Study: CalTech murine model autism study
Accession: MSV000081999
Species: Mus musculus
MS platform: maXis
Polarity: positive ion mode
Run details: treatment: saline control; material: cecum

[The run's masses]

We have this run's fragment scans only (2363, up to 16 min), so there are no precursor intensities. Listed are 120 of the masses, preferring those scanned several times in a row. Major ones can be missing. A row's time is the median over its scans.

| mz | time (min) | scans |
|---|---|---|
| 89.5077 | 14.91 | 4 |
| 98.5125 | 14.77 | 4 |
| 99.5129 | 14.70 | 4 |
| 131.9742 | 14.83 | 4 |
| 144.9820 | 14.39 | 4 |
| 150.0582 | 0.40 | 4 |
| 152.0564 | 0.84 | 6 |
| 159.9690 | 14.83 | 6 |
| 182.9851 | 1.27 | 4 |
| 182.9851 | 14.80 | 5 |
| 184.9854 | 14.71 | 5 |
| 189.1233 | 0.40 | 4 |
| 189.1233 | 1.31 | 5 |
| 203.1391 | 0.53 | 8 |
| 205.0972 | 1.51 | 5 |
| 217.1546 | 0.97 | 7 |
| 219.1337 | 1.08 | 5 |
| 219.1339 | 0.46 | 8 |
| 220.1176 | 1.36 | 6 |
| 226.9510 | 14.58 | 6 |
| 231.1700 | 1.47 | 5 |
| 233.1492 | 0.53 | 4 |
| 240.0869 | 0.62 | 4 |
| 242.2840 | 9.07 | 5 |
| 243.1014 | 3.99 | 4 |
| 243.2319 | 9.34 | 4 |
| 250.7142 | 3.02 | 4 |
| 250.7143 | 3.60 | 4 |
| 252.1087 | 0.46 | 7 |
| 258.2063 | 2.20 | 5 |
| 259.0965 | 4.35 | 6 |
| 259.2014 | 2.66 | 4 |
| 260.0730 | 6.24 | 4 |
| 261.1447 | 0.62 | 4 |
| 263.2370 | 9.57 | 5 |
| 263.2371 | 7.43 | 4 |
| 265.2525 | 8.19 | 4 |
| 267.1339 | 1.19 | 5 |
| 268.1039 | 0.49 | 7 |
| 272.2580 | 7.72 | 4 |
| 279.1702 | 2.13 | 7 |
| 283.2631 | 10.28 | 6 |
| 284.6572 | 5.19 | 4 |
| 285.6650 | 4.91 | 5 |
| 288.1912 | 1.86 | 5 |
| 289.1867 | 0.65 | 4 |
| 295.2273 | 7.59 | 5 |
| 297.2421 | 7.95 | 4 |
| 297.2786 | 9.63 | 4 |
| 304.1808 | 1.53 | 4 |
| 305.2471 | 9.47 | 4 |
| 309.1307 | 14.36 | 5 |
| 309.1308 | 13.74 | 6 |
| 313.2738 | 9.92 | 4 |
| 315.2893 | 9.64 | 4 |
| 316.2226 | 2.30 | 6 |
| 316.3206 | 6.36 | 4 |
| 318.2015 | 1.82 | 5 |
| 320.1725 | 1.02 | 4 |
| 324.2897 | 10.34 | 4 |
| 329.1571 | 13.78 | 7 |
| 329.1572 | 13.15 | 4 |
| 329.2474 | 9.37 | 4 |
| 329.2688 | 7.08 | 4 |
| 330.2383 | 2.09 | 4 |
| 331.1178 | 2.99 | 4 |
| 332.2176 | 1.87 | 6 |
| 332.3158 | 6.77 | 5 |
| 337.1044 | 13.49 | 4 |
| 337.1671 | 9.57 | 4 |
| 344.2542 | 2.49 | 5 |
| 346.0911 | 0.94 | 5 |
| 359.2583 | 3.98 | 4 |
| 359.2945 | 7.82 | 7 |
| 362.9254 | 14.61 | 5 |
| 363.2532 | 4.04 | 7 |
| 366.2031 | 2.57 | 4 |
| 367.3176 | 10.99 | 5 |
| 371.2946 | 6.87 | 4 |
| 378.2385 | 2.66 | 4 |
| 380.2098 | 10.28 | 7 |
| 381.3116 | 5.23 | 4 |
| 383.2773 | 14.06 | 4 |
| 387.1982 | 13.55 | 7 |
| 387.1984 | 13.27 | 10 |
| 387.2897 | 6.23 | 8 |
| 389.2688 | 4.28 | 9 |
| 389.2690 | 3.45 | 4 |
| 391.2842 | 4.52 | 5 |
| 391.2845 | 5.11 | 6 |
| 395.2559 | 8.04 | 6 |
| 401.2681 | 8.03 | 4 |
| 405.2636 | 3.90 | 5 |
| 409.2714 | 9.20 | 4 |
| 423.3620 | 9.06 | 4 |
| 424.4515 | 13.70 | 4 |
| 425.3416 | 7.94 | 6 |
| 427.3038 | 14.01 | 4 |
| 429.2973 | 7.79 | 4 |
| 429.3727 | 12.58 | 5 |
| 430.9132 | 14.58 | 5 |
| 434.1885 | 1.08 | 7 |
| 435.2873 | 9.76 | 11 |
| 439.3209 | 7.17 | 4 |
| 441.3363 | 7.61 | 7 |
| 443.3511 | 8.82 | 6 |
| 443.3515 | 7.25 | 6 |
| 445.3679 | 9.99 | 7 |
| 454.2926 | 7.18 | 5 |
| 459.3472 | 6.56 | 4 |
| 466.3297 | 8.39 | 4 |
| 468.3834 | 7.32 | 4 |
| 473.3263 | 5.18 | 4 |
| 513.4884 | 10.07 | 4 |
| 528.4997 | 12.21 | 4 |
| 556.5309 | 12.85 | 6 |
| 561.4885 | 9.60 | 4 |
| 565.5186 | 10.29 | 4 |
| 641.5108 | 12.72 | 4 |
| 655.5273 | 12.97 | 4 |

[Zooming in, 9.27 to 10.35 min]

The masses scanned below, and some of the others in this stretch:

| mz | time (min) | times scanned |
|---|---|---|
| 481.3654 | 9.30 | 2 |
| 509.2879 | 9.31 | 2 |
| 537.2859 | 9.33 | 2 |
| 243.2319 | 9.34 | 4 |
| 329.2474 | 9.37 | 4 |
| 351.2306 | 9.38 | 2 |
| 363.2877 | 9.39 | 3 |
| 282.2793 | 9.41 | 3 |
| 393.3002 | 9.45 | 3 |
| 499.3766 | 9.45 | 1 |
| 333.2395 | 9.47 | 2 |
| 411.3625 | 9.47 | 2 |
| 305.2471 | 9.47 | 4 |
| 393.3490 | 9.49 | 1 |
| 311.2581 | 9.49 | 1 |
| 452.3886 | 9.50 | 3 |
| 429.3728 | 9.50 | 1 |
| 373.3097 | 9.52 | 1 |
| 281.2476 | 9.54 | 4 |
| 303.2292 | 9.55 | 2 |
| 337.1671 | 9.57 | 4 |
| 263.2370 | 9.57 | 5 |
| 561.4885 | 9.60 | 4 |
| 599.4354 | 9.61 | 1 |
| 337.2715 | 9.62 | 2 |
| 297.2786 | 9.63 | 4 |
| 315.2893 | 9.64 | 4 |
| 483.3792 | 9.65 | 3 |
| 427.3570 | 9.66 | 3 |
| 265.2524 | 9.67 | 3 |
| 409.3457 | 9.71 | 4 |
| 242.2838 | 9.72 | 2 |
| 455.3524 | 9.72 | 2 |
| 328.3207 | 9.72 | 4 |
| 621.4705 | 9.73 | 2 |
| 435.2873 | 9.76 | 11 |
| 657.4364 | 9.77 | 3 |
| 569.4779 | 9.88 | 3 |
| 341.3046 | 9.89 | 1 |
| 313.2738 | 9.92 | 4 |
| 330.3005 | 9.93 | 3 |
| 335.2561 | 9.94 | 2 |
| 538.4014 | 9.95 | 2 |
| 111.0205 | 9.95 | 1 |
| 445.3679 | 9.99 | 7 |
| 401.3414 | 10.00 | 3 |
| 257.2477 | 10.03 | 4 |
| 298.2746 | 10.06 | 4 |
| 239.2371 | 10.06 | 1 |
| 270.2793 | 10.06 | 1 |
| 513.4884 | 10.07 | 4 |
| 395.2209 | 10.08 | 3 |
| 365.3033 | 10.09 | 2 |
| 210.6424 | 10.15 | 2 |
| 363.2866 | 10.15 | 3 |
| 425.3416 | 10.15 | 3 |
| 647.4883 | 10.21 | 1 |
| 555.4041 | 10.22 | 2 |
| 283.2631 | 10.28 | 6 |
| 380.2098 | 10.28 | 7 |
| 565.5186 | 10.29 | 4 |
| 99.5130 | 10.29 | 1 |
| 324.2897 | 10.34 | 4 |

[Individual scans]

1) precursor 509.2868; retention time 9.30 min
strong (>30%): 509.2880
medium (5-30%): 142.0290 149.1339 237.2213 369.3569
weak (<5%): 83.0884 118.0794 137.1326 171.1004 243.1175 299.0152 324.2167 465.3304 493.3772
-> Composition C29H42NaO6+; not identified further. This ion alone may not settle the call.

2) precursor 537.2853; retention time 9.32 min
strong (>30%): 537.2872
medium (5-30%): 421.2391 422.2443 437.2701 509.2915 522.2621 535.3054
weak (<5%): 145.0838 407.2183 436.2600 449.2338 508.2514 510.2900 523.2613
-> C33H37N4O3+; most likely C33H36N4O3 as [M+H]+. No structure assigned. (p = 0.79).
Peak formulas, by exact mass:
  537.2872 = C33H37N4O3+ precursor
  522.2621 = C32H34N4O3+•
  509.2915 = C32H37N4O2+ (CO lost)
  449.2338 = C29H29N4O+ (C4H8O2 lost)
  437.2701 = C29H33N4+
  422.2443 = C25H32N3O3+
  421.2391 = C28H29N4+

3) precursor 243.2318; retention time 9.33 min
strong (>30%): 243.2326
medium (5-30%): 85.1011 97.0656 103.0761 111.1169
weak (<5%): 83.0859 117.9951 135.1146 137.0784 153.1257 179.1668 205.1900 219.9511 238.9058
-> C15H31O2+; most likely C15H30O2 as [M+H]+. No structure assigned. (p = 0.92).
Peak formulas, by exact mass:
  243.2326 = C15H31O2+ precursor
  111.1169 = C8H15+
  103.0761 = C5H11O2+
  97.0656 = C6H9O+
  85.1011 = C6H13+
  83.0859 = C6H11+

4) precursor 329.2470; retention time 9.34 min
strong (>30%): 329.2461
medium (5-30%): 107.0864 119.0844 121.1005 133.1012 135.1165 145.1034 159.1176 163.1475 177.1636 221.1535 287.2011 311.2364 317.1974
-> Composition C22H33O2+; not identified further. (p = 0.99).
Peak formulas, by exact mass:
  329.2461 = C22H33O2+ precursor
  311.2364 = C22H31O+ (H2O lost)
  287.2011 = C19H27O2+ (C3H6 lost)
  221.1535 = C14H21O2+
  177.1636 = C13H21+
  163.1475 = C12H19+
  159.1176 = C12H15+
  135.1165 = C10H15+
  133.1012 = C10H13+
  121.1005 = C9H13+
  119.0844 = C9H11+
  107.0864 = C8H11+

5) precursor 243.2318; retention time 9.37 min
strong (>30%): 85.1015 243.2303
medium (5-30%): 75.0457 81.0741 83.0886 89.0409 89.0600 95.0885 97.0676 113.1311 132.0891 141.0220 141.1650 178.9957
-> Composition C15H31O2+; not identified further.

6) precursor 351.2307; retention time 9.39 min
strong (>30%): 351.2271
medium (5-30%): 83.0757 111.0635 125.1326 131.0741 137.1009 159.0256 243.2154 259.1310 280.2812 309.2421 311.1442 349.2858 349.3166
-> Ion formula probably C22H32NaO2+. This ion alone may not settle the call.

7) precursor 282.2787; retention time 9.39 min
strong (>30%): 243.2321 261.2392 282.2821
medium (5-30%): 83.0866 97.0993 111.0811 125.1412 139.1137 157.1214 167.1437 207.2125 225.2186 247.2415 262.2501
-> Precursor loses H2O + NH3 to 247.2415. Formula: undetermined. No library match.

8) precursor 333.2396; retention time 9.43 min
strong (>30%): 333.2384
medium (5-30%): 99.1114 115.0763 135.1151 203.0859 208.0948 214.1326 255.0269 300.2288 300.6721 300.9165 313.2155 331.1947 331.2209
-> Composition C19H34NaO3+; not identified further. This ion alone may not settle the call.

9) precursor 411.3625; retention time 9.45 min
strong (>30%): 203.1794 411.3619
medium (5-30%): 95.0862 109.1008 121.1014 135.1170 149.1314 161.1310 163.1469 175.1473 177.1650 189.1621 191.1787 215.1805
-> C29H47O+; most likely C29H46O as [M+H]+. No structure assigned. (p = 0.78).
Ranked candidates for C29H46O [M+H]+:
  CC1(C)CCC2CCC3(C)C(=CCC4C5(C)CCC(=O)C(C)(C)C5CCC43C)C2C1 0.12
  not listed 0.88
Peak formulas, by exact mass:
  411.3619 = C29H47O+ precursor
  203.1794 = C15H23+
  191.1787 = C14H23+
  175.1473 = C13H19+
  149.1314 = C11H17+
  135.1170 = C10H15+
  121.1014 = C9H13+
  109.1008 = C8H13+
  95.0862 = C7H11+

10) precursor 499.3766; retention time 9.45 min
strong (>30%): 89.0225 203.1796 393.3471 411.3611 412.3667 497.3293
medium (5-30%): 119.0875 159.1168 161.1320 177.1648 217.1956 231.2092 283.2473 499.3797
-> Composition C32H51O4+; not identified further. This scan alone may not settle the call.

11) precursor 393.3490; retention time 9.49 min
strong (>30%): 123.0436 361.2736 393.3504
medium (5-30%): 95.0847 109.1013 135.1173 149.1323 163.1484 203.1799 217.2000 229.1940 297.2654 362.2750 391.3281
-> By mass alone: 163.1484 C12H19+, 149.1323 C11H17+, 135.1173 C10H15+, 123.0436 C7H7O2+, 109.1013 C8H13+. Formula: undetermined. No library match.

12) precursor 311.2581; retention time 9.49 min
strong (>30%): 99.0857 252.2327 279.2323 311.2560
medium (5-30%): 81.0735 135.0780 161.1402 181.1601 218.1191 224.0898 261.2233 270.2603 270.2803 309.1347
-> C19H35O3+; most likely C19H34O3 as [M+H]+. No structure assigned. Much of the strong signal is not assigned to this ion.

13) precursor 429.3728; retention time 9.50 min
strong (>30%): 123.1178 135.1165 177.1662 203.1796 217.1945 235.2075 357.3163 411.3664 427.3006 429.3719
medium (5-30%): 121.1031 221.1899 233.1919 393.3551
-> By mass alone: 135.1165 C10H15+. Formula: undetermined. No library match.

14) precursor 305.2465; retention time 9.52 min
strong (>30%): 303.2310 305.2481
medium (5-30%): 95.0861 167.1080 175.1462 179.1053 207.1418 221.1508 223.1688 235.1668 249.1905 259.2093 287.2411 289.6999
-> Ion formula probably C20H33O2+.

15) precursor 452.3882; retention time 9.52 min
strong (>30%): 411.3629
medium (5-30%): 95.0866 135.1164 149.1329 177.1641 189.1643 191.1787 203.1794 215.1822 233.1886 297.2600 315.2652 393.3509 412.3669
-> Ion formula probably C31H50NO+. This ion alone may not settle the call. (p = 0.67).
Peak formulas, by exact mass:
  411.3629 = C29H47O+ (C2H3N lost)
  393.3509 = C29H45+ (C2H5NO lost)
  203.1794 = C15H23+
  191.1787 = C14H23+
  189.1643 = C14H21+
  177.1641 = C13H21+
  149.1329 = C11H17+
  135.1164 = C10H15+

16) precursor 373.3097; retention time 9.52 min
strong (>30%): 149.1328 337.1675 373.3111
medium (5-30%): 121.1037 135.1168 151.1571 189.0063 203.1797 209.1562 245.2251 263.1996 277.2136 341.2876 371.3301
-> Composition C25H41O2+; not identified further.

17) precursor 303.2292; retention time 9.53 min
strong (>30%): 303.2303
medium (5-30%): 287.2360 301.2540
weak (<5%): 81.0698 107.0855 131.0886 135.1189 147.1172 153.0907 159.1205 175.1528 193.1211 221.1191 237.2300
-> Composition C18H32NaO2+; not identified further. This ion alone may not settle the call.

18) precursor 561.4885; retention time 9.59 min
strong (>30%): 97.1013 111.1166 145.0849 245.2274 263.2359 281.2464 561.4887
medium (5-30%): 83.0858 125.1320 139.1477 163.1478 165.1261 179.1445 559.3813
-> Composition C36H65O4+; not identified further. (p = 1.00). Likely class: Fatty Acyls.
Peak formulas, by exact mass:
  561.4887 = C36H65O4+ precursor
  281.2464 = C18H33O2+
  263.2359 = C18H31O+
  163.1478 = C12H19+
  145.0849 = C7H13O3+
  139.1477 = C10H19+
  125.1320 = C9H17+
  111.1166 = C8H15+
  97.1013 = C7H13+
  83.0858 = C6H11+

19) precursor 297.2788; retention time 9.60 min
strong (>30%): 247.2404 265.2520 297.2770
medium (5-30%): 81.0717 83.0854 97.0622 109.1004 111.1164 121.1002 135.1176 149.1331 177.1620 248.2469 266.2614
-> Composition C19H37O2+; not identified further. (p = 0.99). Likely class: Fatty Acyls.
Peak formulas, by exact mass:
  297.2770 = C19H37O2+ precursor
  265.2520 = C18H33O+ (CH4O lost)
  149.1331 = C11H17+
  135.1176 = C10H15+
  121.1002 = C9H13+
  111.1164 = C8H15+
  109.1004 = C8H13+
  83.0854 = C6H11+

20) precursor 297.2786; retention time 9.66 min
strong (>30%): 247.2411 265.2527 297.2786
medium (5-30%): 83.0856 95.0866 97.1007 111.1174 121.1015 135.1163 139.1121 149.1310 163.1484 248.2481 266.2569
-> Composition C19H37O2+; not identified further. (p = 1.00).
Peak formulas, by exact mass:
  297.2786 = C19H37O2+ precursor
  265.2527 = C18H33O+ (CH4O lost)
  247.2411 = C18H31+
  163.1484 = C12H19+
  139.1121 = C9H15O+
  135.1163 = C10H15+
  121.1015 = C9H13+
  111.1174 = C8H15+
  97.1007 = C7H13+
  83.0856 = C6H11+

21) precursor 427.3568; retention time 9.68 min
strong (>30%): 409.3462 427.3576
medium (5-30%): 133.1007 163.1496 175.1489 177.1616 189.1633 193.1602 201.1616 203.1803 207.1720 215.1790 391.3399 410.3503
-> C29H47O2+; most likely C29H46O2 as [M+H]+. No structure assigned. (p = 0.80).
Peak formulas, by exact mass:
  409.3462 = C29H45O+ (H2O lost)
  215.1790 = C16H23+
  189.1633 = C14H21+
  175.1489 = C13H19+
  133.1007 = C10H13+

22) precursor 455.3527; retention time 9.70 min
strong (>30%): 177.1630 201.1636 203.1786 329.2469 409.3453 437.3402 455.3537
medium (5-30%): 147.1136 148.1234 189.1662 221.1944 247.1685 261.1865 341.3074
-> Composition C30H47O3+; not identified further. (p = 0.99).
Peak formulas, by exact mass:
  455.3537 = C30H47O3+ precursor
  437.3402 = C30H45O2+ (H2O lost)
  409.3453 = C29H45O+ (CH2O2 lost)
  329.2469 = C22H33O2+
  247.1685 = C16H23O2+
  203.1786 = C15H23+
  201.1636 = C15H21+
  177.1630 = C13H21+

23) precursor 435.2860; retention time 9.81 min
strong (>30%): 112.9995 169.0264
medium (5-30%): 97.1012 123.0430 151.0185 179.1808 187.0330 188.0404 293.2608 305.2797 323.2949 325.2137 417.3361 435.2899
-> Ion formula probably C22H44O6P+. This ion alone may not settle the call. (p = 0.60).
Peak formulas, by exact mass:
  435.2899 = C22H44O6P+ precursor
  325.2137 = C15H34O5P+
  323.2949 = C21H39O2+
  169.0264 = C4H10O5P+
  123.0430 = C7H7O2+
  112.9995 = CH6O4P+
  97.1012 = C7H13+

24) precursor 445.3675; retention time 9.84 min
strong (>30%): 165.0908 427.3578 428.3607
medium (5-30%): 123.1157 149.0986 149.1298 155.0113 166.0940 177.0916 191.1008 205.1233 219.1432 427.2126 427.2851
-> Composition C29H49O3+; not identified further. (p = 0.97).
Peak formulas, by exact mass:
  427.3578 = C29H47O2+ (H2O lost)
  177.0916 = C11H13O2+
  165.0908 = C10H13O2+

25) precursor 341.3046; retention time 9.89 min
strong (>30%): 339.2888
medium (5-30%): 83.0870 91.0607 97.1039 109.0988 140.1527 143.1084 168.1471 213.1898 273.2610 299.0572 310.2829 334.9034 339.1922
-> Ion formula probably C21H41O3+.

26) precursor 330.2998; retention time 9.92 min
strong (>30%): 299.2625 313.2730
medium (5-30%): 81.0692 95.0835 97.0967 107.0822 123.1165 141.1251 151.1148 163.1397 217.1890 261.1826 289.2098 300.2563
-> Ion formula probably C19H40NO3+. Much of the strong signal is not assigned to this ion.

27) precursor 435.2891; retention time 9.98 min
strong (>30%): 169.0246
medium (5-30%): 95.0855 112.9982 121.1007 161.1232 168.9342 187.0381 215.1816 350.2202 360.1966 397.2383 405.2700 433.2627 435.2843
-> By mass alone: 169.0246 C6H5N2O4+, 121.1007 C9H13+, 95.0855 C7H11+. Formula: undetermined. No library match.

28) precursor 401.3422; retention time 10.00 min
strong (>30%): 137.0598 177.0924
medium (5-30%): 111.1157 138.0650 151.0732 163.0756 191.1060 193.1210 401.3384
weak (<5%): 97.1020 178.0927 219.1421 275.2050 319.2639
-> C27H45O2+; most likely C27H44O2 as [M+H]+. No structure assigned. This scan alone may not settle the call. (p = 0.71).
Ranked candidates for C27H44O2 [M+H]+:
  CC(=CCCC(C)CCCC1(C)CCc2cc(O)cc(C)c2O1)CCCC(C)C 0.16
  CC(=CCCC1(C)CCc2cc(O)cc(C)c2O1)CCCC(C)CCCC(C)C 0.14
  CC(C)=CCCC(C)CCCC(C)CCCC1(C)CCc2cc(O)cc(C)c2O1 0.07
  Cc1cc(O)cc2c1OC(C)(C=CCC(C)CCCC(C)CCCC(C)C)CC2 0.06
  not listed 0.57
Peak formulas, by exact mass:
  191.1060 = C12H15O2+
  163.0756 = C10H11O2+
  137.0598 = C8H9O2+

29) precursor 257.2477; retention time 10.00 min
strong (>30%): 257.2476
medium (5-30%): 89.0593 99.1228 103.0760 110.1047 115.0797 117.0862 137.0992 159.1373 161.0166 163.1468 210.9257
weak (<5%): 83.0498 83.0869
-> Composition C16H33O2+; not identified further. Possibly formed in the source.

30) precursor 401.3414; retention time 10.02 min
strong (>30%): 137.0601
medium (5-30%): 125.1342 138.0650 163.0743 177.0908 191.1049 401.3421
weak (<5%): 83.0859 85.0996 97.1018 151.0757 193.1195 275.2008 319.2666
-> Composition C27H45O2+; not identified further. (p = 0.99). Likely class: Prenol lipids.
Peak formulas, by exact mass:
  177.0908 = C11H13O2+
  163.0743 = C10H11O2+
  151.0757 = C9H11O2+
  137.0601 = C8H9O2+

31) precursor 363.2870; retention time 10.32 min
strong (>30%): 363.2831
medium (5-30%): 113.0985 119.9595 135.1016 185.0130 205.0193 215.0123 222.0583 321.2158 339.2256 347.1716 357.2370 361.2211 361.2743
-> By mass alone: 135.1016 C6H15O3+. Formula: undetermined. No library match.

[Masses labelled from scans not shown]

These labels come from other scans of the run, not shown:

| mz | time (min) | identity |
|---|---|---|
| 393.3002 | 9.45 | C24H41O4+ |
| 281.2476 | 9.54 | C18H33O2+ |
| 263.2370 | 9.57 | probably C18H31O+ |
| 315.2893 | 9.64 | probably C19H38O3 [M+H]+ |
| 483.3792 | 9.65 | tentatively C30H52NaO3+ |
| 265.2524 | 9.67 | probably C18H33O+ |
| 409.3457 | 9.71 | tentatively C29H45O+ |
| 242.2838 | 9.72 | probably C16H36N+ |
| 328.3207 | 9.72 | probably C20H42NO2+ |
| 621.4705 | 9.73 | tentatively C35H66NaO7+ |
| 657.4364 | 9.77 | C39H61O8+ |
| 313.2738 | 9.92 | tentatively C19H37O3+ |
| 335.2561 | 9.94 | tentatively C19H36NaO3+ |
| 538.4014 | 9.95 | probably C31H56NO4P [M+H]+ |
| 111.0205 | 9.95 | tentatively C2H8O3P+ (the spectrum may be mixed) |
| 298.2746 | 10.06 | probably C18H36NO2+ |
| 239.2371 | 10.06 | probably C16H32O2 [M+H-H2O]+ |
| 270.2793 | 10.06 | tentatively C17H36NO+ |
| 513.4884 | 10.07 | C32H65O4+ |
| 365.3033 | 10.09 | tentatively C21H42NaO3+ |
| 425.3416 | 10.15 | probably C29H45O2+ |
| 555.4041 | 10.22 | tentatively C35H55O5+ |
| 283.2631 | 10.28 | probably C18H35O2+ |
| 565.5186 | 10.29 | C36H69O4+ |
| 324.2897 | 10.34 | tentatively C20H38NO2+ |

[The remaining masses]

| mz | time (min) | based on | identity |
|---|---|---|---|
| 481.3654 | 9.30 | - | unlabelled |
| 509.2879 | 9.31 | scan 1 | probably C29H42NaO6+ |
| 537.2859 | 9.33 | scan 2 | probably C33H36N4O3 [M+H]+ |
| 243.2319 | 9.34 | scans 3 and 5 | probably C15H30O2 [M+H]+ |
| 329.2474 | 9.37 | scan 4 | C22H33O2+ |
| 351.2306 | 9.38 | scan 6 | tentatively C22H32NaO2+ |
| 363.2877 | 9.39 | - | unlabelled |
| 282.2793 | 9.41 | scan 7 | unlabelled |
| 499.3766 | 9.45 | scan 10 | probably C32H51O4+ |
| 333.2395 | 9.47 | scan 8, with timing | probably [M+Na]+ of the molecule that gives 311.2581 (C19H34O3) |
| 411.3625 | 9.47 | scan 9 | probably C29H46O [M+H]+ |
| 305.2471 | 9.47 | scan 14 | tentatively C20H33O2+ |
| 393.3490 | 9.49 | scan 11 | unlabelled |
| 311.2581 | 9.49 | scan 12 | probably C19H34O3 [M+H]+ (the spectrum may be mixed) |
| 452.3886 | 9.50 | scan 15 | tentatively C31H50NO+ |
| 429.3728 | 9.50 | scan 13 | unlabelled |
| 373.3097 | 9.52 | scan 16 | probably C25H41O2+ |
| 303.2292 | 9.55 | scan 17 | probably C18H32NaO2+ |
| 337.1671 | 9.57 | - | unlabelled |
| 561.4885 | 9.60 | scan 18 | C36H65O4+ |
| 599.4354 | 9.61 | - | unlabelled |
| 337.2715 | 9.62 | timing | probably [M+Na]+ of the molecule that gives 315.2893 (C19H38O3) |
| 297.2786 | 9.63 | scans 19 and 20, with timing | probably [M+H-H2O]+ of the molecule that gives 315.2893 (C19H38O3) |
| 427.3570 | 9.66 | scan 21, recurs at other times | probably C29H46O2 [M+H]+ (perhaps background, or a peak's tail) |
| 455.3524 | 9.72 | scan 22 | C30H47O3+ |
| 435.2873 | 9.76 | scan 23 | tentatively C22H44O6P+ |
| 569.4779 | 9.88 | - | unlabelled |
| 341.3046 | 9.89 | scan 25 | tentatively C21H41O3+ |
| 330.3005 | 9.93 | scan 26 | tentatively C19H40NO3+ (the spectrum may be mixed) |
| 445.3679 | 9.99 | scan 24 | C29H49O3+ |
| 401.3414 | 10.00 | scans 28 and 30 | probably C27H44O2 [M+H]+ |
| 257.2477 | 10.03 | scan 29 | probably C16H33O2+ |
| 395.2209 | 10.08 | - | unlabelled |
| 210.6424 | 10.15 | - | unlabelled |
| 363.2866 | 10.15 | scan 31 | unlabelled |
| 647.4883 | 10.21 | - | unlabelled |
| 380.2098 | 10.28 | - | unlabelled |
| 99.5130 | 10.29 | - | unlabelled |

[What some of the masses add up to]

- At 9.49 min, 2 masses probably come from one molecule, C19H34O3: 311.2581 [M+H]+ and 333.2395 [M+Na]+.
- At 9.64 min, 3 masses probably come from one molecule, C19H38O3: 315.2893 [M+H]+, 337.2715 [M+Na]+ and 297.2786 [M+H-H2O]+.